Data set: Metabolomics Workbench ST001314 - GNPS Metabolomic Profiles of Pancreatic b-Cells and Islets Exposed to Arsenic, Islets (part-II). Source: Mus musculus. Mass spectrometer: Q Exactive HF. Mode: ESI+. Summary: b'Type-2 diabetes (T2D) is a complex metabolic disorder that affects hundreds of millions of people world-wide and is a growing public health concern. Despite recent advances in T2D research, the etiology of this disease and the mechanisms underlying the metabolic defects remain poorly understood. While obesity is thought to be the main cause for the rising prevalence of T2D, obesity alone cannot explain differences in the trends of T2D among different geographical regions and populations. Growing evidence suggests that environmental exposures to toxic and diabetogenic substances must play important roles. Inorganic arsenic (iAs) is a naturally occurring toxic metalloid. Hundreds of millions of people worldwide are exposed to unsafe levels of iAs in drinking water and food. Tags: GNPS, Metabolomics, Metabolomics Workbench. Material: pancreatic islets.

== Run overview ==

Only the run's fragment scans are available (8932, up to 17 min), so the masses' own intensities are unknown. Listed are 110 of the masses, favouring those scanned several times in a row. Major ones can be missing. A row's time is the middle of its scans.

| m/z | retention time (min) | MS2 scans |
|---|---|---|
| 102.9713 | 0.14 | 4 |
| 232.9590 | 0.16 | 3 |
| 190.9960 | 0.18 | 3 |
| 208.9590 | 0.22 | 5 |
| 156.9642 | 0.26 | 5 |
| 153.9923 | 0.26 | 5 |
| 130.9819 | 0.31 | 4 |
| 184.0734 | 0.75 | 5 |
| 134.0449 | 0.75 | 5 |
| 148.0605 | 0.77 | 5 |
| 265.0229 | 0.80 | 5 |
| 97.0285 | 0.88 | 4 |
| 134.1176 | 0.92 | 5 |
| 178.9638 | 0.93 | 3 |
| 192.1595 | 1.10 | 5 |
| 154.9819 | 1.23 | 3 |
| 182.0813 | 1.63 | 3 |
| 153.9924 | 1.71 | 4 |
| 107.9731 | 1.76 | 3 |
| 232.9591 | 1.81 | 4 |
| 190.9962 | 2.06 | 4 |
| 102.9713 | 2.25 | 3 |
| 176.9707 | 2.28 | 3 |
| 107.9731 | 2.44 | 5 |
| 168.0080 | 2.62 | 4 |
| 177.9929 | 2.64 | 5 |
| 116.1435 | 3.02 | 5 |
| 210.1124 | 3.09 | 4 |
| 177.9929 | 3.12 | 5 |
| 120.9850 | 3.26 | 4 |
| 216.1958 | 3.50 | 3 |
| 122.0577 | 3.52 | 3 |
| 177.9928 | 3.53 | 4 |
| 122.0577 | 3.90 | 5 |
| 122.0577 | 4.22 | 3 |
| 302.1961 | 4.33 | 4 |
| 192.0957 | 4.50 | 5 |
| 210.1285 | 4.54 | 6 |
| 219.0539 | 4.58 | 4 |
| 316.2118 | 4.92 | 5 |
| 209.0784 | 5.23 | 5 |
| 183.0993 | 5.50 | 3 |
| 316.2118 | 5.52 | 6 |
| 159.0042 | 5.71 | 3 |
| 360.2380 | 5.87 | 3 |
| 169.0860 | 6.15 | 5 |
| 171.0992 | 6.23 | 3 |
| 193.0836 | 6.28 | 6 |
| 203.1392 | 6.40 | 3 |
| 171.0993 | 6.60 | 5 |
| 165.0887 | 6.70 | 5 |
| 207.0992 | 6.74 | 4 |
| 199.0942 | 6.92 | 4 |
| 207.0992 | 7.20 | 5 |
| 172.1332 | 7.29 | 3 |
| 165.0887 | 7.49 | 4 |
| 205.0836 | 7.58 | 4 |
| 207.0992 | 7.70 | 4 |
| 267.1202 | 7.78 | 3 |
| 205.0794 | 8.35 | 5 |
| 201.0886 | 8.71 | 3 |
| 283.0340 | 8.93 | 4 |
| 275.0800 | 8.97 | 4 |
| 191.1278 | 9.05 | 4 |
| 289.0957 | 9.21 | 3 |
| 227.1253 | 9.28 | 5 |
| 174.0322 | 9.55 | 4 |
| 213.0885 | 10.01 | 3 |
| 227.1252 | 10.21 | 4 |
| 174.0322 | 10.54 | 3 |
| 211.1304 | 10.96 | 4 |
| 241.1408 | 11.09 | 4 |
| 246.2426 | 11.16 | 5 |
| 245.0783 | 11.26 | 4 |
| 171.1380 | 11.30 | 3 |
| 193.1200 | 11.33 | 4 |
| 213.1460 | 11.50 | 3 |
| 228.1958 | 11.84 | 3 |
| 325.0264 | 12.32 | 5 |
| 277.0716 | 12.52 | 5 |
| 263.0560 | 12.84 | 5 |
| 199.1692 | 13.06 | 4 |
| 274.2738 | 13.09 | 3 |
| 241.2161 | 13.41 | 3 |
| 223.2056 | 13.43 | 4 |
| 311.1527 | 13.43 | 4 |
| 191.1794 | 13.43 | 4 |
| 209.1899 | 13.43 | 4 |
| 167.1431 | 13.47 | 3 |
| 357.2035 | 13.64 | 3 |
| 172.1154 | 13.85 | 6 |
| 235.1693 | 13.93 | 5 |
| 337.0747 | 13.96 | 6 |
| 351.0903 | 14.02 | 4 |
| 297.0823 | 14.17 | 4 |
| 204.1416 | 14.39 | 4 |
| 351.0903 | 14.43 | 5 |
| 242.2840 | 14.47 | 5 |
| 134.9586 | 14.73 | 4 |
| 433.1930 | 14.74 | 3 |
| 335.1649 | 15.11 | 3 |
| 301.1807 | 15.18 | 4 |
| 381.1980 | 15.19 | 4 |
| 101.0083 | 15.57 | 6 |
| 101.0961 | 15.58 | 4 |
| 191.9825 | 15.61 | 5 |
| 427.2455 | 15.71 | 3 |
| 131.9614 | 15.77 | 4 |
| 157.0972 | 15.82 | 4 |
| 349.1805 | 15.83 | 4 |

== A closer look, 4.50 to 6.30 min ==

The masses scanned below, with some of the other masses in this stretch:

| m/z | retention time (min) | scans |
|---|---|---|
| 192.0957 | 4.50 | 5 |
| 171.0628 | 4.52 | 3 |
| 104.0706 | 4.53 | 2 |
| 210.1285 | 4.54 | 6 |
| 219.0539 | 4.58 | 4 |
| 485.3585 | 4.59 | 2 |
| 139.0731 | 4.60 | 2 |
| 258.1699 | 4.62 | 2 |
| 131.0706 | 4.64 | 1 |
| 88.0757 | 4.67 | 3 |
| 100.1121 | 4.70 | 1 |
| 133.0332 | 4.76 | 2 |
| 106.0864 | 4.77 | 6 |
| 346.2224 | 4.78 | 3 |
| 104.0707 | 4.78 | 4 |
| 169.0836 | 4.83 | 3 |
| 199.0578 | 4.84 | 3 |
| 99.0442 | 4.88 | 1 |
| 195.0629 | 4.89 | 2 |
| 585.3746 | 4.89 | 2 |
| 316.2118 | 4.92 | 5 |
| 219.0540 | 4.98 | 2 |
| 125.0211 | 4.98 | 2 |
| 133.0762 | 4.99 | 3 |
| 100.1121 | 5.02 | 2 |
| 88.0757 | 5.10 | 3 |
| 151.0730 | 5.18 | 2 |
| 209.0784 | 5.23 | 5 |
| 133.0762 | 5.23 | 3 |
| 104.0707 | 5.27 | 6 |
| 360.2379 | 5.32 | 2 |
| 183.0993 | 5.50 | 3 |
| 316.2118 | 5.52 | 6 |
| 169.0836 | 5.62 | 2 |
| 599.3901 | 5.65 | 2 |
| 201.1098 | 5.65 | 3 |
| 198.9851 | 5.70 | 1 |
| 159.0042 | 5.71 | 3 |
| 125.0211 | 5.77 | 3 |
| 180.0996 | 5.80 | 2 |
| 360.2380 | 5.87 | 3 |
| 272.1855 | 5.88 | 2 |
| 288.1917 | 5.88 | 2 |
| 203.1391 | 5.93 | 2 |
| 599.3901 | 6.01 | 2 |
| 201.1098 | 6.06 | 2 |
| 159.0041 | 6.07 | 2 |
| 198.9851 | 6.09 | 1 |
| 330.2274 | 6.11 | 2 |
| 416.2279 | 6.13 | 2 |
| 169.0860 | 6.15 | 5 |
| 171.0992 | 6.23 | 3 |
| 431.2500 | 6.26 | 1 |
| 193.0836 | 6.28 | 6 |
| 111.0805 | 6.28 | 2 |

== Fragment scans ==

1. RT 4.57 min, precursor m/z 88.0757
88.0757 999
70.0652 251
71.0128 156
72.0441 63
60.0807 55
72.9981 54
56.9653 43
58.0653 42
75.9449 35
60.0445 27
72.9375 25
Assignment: The ion is C4H10NO+. Possibly formed in the source.
Annotated peaks:
  58.0653 = C3H8N+
  60.0445 = C2H6NO+
  60.0807 = C3H10N+
  70.0652 = C4H8N+
  72.0441 = C3H6NO+
  88.0757 = precursor

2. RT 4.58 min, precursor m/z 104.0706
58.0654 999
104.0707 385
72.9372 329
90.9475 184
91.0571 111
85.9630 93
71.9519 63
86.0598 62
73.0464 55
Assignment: C4H10NO2+; most likely C4H9NO2 as [M+H]+. No structure assigned. Likely class: Carboxylic acids and derivatives.
Ranked candidates for C4H9NO2 [M+H]+:
  2-aminobutyric acid, CCC(N)C(=O)O 0.34
  Dimethylglycine, CN(C)CC(=O)O 0.06
  2-hydroxy-N,N-dimethylacetamide, CN(C)C(=O)CO 0.04
  not listed 0.56
Annotated peaks:
  58.0654 = C3H8N+
  86.0598 = C4H8NO+
  104.0707 = precursor

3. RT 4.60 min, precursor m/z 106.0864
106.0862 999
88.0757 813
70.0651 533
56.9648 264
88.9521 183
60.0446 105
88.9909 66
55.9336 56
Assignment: The ion is C4H12NO2+. Likely class: Organonitrogen compounds. Possibly formed in the source.
Annotated peaks:
  60.0446 = C2H6NO+
  70.0651 = C4H8N+
  88.0757 = C4H10NO+
  106.0862 = precursor

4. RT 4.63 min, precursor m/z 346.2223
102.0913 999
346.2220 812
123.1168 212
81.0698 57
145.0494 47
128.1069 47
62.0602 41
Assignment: The ion is C17H32NO6+.
Annotated peaks:
  62.0602 = C2H8NO+
  81.0698 = C6H9+
  102.0913 = C5H12NO+
  123.1168 = C9H15+
  128.1069 = C7H14NO+
  145.0494 = C6H9O4+
  346.2220 = precursor

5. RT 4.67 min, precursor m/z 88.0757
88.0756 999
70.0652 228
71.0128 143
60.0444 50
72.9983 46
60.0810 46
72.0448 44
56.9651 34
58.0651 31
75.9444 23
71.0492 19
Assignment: C4H10NO+; most likely C4H9NO as [M+H]+. No structure assigned.
Ranked candidates for C4H9NO [M+H]+:
  Dimethylacetamide, CC(=O)N(C)C 0.31
  Isobutyramide, CC(C)C(N)=O 0.06
  not listed 0.63
Annotated peaks:
  58.0651 = C3H8N+
  60.0444 = C2H6NO+
  60.0810 = C3H10N+
  70.0652 = C4H8N+
  71.0492 = C4H7O+
  72.0448 = C3H6NO+
  88.0756 = precursor

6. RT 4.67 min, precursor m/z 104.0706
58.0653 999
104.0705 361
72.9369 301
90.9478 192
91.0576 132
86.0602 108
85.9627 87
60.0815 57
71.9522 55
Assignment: C4H10NO2+; most likely C4H9NO2 as [M+H]+. No structure assigned.
Ranked candidates for C4H9NO2 [M+H]+:
  2-aminobutyric acid, CCC(N)C(=O)O 0.50
  Dimethylglycine, CN(C)CC(=O)O 0.05
  not listed 0.45
Annotated peaks:
  58.0653 = C3H8N+
  60.0815 = C3H10N+
  86.0602 = C4H8NO+
  104.0705 = precursor

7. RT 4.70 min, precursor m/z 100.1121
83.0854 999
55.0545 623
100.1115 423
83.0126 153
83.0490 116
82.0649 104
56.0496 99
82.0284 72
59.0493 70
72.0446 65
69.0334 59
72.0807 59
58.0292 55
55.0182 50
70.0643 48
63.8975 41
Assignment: The ion is C6H14N+. Likely class: Organonitrogen compounds.
Annotated peaks:
  55.0545 = C4H7+
  56.0496 = C3H6N+
  70.0643 = C4H8N+
  72.0807 = C4H10N+
  83.0854 = C6H11+
  100.1115 = precursor

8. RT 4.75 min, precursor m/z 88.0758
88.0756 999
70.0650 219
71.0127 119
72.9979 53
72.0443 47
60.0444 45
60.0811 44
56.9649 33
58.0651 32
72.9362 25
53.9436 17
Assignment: C4H10NO+; most likely C4H9NO as [M+H]+. No structure assigned.
Ranked candidates for C4H9NO [M+H]+:
  Dimethylacetamide, CC(=O)N(C)C 0.31
  Isobutyramide, CC(C)C(N)=O 0.06
  not listed 0.63
Annotated peaks:
  58.0651 = C3H8N+
  60.0444 = C2H6NO+
  60.0811 = C3H10N+
  70.0650 = C4H8N+
  72.0443 = C3H6NO+
  88.0756 = precursor

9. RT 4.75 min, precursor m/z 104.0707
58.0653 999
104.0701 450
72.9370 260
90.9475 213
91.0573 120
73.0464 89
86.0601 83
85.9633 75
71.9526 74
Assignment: C4H10NO2+; most likely C4H9NO2 as [M+H]+. No structure assigned. Likely class: Carboxylic acids and derivatives.
Ranked candidates for C4H9NO2 [M+H]+:
  2-aminobutyric acid, CCC(N)C(=O)O 0.34
  Dimethylglycine, CN(C)CC(=O)O 0.06
  2-hydroxy-N,N-dimethylacetamide, CN(C)C(=O)CO 0.04
  not listed 0.56
Annotated peaks:
  58.0653 = C3H8N+
  86.0601 = C4H8NO+
  104.0701 = precursor

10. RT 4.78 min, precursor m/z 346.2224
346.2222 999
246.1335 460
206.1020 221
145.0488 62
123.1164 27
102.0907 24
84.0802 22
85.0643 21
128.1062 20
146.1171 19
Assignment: C17H32NO6+; most likely C17H31NO6 as [M+H]+. No structure assigned.
Ranked candidates for C17H31NO6 [M+H]+:
  CC1(C)CC(O)CC(C)(C)N1CCOC(=O)CCC(=O)OCCO (in silico) 0.16
  COC(=O)CC(OCCN1C(C)(C)CC(O)CC1(C)C)C(=O)OC 0.05
  not listed 0.79
Annotated peaks:
  84.0802 = C5H10N+
  85.0643 = C5H9O+
  102.0907 = C5H12NO+
  123.1164 = C9H15+
  128.1062 = C7H14NO+
  145.0488 = C6H9O4+
  146.1171 = C7H16NO2+
  206.1020 = C8H16NO5+
  246.1335 = C11H20NO5+
  346.2222 = precursor

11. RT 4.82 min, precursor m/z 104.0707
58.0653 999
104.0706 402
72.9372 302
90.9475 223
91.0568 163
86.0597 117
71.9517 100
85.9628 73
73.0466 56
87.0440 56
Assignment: C4H10NO2+; most likely C4H9NO2 as [M+H]+. No structure assigned. Likely class: Carboxylic acids and derivatives.
Ranked candidates for C4H9NO2 [M+H]+:
  2-aminobutyric acid, CCC(N)C(=O)O 0.34
  Dimethylglycine, CN(C)CC(=O)O 0.06
  2-hydroxy-N,N-dimethylacetamide, CN(C)C(=O)CO 0.04
  not listed 0.56
Annotated peaks:
  58.0653 = C3H8N+
  86.0597 = C4H8NO+
  87.0440 = C4H7O2+
  104.0706 = precursor

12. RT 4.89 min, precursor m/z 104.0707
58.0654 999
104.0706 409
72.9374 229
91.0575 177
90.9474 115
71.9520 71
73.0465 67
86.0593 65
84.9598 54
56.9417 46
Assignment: C4H10NO2+; most likely C4H9NO2 as [M+H]+. No structure assigned. Likely class: Carboxylic acids and derivatives.
Ranked candidates for C4H9NO2 [M+H]+:
  2-aminobutyric acid, CCC(N)C(=O)O 0.34
  Dimethylglycine, CN(C)CC(=O)O 0.06
  2-hydroxy-N,N-dimethylacetamide, CN(C)C(=O)CO 0.04
  not listed 0.56
Annotated peaks:
  58.0654 = C3H8N+
  86.0593 = C4H8NO+
  104.0706 = precursor

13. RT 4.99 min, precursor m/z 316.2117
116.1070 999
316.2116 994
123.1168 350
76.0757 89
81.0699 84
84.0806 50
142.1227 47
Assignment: C16H30NO5+; most likely C16H29NO5 as [M+H]+. No structure assigned.
Ranked candidates for C16H29NO5 [M+H]+:
  CCCON1C(C)(C)CC(OC(=O)CCC(=O)O)CC1(C)C 0.07
  COCCN1C(C)(C)CC(OC(=O)CCC(=O)O)CC1(C)C (in silico) 0.06
  not listed 0.87
Annotated peaks:
  76.0757 = C3H10NO+
  81.0699 = C6H9+
  84.0806 = C5H10N+
  116.1070 = C6H14NO+
  123.1168 = C9H15+
  142.1227 = C8H16NO+
  316.2116 = precursor

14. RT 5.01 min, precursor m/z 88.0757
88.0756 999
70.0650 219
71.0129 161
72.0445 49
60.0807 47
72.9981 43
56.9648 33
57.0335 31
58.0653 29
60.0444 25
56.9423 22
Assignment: C4H10NO+; most likely C4H9NO as [M+H]+. No structure assigned.
Ranked candidates for C4H9NO [M+H]+:
  Dimethylacetamide, CC(=O)N(C)C 0.31
  Isobutyramide, CC(C)C(N)=O 0.06
  not listed 0.63
Annotated peaks:
  57.0335 = C3H5O+
  58.0653 = C3H8N+
  60.0444 = C2H6NO+
  60.0807 = C3H10N+
  70.0650 = C4H8N+
  72.0445 = C3H6NO+
  88.0756 = precursor

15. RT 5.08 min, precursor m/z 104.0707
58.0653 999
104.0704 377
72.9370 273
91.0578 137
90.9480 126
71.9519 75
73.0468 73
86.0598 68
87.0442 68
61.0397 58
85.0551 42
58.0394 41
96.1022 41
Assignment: C4H10NO2+; most likely C4H9NO2 as [M+H]+. No structure assigned.
Ranked candidates for C4H9NO2 [M+H]+:
  2-aminobutyric acid, CCC(N)C(=O)O 0.34
  Dimethylglycine, CN(C)CC(=O)O 0.06
  2-hydroxy-N,N-dimethylacetamide, CN(C)C(=O)CO 0.04
  not listed 0.56
Annotated peaks:
  58.0653 = C3H8N+
  86.0598 = C4H8NO+
  87.0442 = C4H7O2+
  104.0704 = precursor

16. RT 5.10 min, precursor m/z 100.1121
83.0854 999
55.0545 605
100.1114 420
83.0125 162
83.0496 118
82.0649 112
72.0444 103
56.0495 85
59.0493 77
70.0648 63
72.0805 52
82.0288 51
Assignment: The ion is C6H14N+. Likely class: Organonitrogen compounds.
Annotated peaks:
  55.0545 = C4H7+
  56.0495 = C3H6N+
  70.0648 = C4H8N+
  72.0805 = C4H10N+
  83.0854 = C6H11+
  100.1114 = precursor

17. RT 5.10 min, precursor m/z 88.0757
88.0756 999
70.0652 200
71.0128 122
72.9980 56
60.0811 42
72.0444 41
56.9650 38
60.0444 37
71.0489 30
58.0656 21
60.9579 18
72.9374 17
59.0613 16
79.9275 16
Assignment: C4H10NO+; most likely C4H9NO as [M+H]+. No structure assigned.
Ranked candidates for C4H9NO [M+H]+:
  Dimethylacetamide, CC(=O)N(C)C 0.31
  Isobutyramide, CC(C)C(N)=O 0.06
  not listed 0.63
Annotated peaks:
  58.0656 = C3H8N+
  60.0444 = C2H6NO+
  60.0811 = C3H10N+
  70.0652 = C4H8N+
  71.0489 = C4H7O+
  72.0444 = C3H6NO+
  88.0756 = precursor

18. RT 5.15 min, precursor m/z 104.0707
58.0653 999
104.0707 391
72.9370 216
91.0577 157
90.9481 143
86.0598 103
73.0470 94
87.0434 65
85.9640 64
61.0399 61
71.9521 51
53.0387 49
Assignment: C4H10NO2+; most likely C4H9NO2 as [M+H]+. No structure assigned. Likely class: Carboxylic acids and derivatives.
Ranked candidates for C4H9NO2 [M+H]+:
  2-aminobutyric acid, CCC(N)C(=O)O 0.34
  Dimethylglycine, CN(C)CC(=O)O 0.06
  2-hydroxy-N,N-dimethylacetamide, CN(C)C(=O)CO 0.04
  not listed 0.56
Annotated peaks:
  58.0653 = C3H8N+
  86.0598 = C4H8NO+
  87.0434 = C4H7O2+
  104.0707 = precursor

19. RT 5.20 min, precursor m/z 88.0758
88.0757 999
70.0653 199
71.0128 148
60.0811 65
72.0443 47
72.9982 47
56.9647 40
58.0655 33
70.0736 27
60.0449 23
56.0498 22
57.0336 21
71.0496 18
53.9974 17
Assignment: C4H10NO+; most likely C4H9NO as [M+H]+. No structure assigned.
Ranked candidates for C4H9NO [M+H]+:
  Dimethylacetamide, CC(=O)N(C)C 0.31
  Isobutyramide, CC(C)C(N)=O 0.06
  not listed 0.63
Annotated peaks:
  56.0498 = C3H6N+
  57.0336 = C3H5O+
  58.0655 = C3H8N+
  60.0449 = C2H6NO+
  60.0811 = C3H10N+
  70.0653 = C4H8N+
  71.0496 = C4H7O+
  72.0443 = C3H6NO+
  88.0757 = precursor

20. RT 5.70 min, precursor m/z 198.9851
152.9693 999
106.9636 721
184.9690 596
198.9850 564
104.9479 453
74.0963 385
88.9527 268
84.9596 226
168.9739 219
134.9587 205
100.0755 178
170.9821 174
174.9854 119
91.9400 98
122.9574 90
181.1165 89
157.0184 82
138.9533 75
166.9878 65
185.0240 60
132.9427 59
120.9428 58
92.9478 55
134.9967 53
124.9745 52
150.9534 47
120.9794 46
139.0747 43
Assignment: Likely inorganic or metal-containing ion.

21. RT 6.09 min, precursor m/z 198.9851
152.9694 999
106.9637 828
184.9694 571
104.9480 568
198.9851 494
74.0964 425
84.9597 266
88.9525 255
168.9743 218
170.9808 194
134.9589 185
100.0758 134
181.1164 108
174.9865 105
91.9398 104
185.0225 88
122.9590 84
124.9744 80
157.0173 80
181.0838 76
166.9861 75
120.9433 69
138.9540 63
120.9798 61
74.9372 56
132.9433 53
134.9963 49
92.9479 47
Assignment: Likely inorganic or metal-containing ion.

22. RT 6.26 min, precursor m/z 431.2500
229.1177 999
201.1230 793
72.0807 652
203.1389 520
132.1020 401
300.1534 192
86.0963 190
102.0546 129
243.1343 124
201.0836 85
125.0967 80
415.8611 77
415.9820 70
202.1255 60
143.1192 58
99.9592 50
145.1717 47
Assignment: Best ion formula, uncertain: C19H35N4O7+.
Annotated peaks:
  72.0807 = C4H10N+
  86.0963 = C5H12N+
  102.0546 = C4H8NO2+
  125.0967 = C8H13O+
  132.1020 = C6H14NO2+
  201.1230 = C9H17N2O3+
  203.1389 = C9H19N2O3+
  229.1177 = C10H17N2O4+
  243.1343 = C11H19N2O4+

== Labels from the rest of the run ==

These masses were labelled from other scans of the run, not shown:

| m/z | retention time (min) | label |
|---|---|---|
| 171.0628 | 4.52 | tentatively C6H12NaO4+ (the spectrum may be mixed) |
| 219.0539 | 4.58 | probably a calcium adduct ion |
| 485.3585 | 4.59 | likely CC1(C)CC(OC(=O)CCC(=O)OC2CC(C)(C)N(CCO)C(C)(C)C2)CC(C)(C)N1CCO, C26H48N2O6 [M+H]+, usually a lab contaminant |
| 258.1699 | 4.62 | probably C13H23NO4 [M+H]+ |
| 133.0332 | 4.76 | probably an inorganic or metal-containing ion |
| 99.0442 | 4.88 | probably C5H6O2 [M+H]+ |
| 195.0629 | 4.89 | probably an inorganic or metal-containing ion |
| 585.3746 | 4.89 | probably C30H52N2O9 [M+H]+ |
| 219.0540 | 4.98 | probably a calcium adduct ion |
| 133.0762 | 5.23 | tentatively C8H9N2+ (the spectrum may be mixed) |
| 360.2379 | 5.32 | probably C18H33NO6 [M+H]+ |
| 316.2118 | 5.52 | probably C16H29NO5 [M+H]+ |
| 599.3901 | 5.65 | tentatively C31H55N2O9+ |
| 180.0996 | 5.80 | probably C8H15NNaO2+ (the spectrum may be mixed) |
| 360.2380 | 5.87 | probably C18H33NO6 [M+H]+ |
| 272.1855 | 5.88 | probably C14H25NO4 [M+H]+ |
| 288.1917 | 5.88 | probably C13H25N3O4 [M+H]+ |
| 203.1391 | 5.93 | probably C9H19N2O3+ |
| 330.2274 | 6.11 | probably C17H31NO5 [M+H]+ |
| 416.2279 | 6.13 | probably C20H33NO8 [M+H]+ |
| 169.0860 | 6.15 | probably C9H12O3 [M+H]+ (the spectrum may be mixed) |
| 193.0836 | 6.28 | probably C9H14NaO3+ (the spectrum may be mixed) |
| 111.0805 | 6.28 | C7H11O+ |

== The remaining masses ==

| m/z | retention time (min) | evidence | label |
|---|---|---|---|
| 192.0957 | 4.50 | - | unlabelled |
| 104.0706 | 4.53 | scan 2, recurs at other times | probably C4H9NO2 [M+H]+ (perhaps background, or a peak's tail) |
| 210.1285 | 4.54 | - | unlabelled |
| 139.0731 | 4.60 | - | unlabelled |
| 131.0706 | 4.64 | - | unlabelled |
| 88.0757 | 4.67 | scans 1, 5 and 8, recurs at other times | probably C4H9NO [M+H]+ (perhaps background, or a peak's tail) |
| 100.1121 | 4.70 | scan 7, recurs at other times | C6H14N+ (perhaps background, or a peak's tail) |
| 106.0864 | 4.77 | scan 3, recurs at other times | C4H12NO2+ (perhaps background, or a peak's tail) |
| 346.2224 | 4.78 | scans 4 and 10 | probably C17H31NO6 [M+H]+ |
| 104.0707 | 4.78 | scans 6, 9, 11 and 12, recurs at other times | probably C4H9NO2 [M+H]+ (perhaps background, or a peak's tail) |
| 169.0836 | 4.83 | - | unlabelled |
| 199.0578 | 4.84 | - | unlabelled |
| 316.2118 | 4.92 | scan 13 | probably C16H29NO5 [M+H]+ |
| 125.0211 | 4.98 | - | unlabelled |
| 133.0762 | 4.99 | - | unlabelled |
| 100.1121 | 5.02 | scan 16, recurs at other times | C6H14N+ (perhaps background, or a peak's tail) |
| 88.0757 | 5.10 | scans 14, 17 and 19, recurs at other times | probably C4H9NO [M+H]+ (perhaps background, or a peak's tail) |
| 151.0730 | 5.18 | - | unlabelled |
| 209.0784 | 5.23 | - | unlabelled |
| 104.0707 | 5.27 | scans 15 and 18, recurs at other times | probably C4H9NO2 [M+H]+ (perhaps background, or a peak's tail) |
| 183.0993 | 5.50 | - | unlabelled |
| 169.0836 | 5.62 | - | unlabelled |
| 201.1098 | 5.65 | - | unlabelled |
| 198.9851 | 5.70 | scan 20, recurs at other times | probably an inorganic or metal-containing ion (perhaps background, or a peak's tail) |
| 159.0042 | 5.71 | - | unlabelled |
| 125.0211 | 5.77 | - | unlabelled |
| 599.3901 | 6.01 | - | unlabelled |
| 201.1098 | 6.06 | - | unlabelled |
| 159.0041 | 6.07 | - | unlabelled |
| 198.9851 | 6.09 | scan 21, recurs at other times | probably an inorganic or metal-containing ion (perhaps background, or a peak's tail) |
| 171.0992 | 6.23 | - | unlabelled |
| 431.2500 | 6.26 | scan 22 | tentatively C19H35N4O7+ |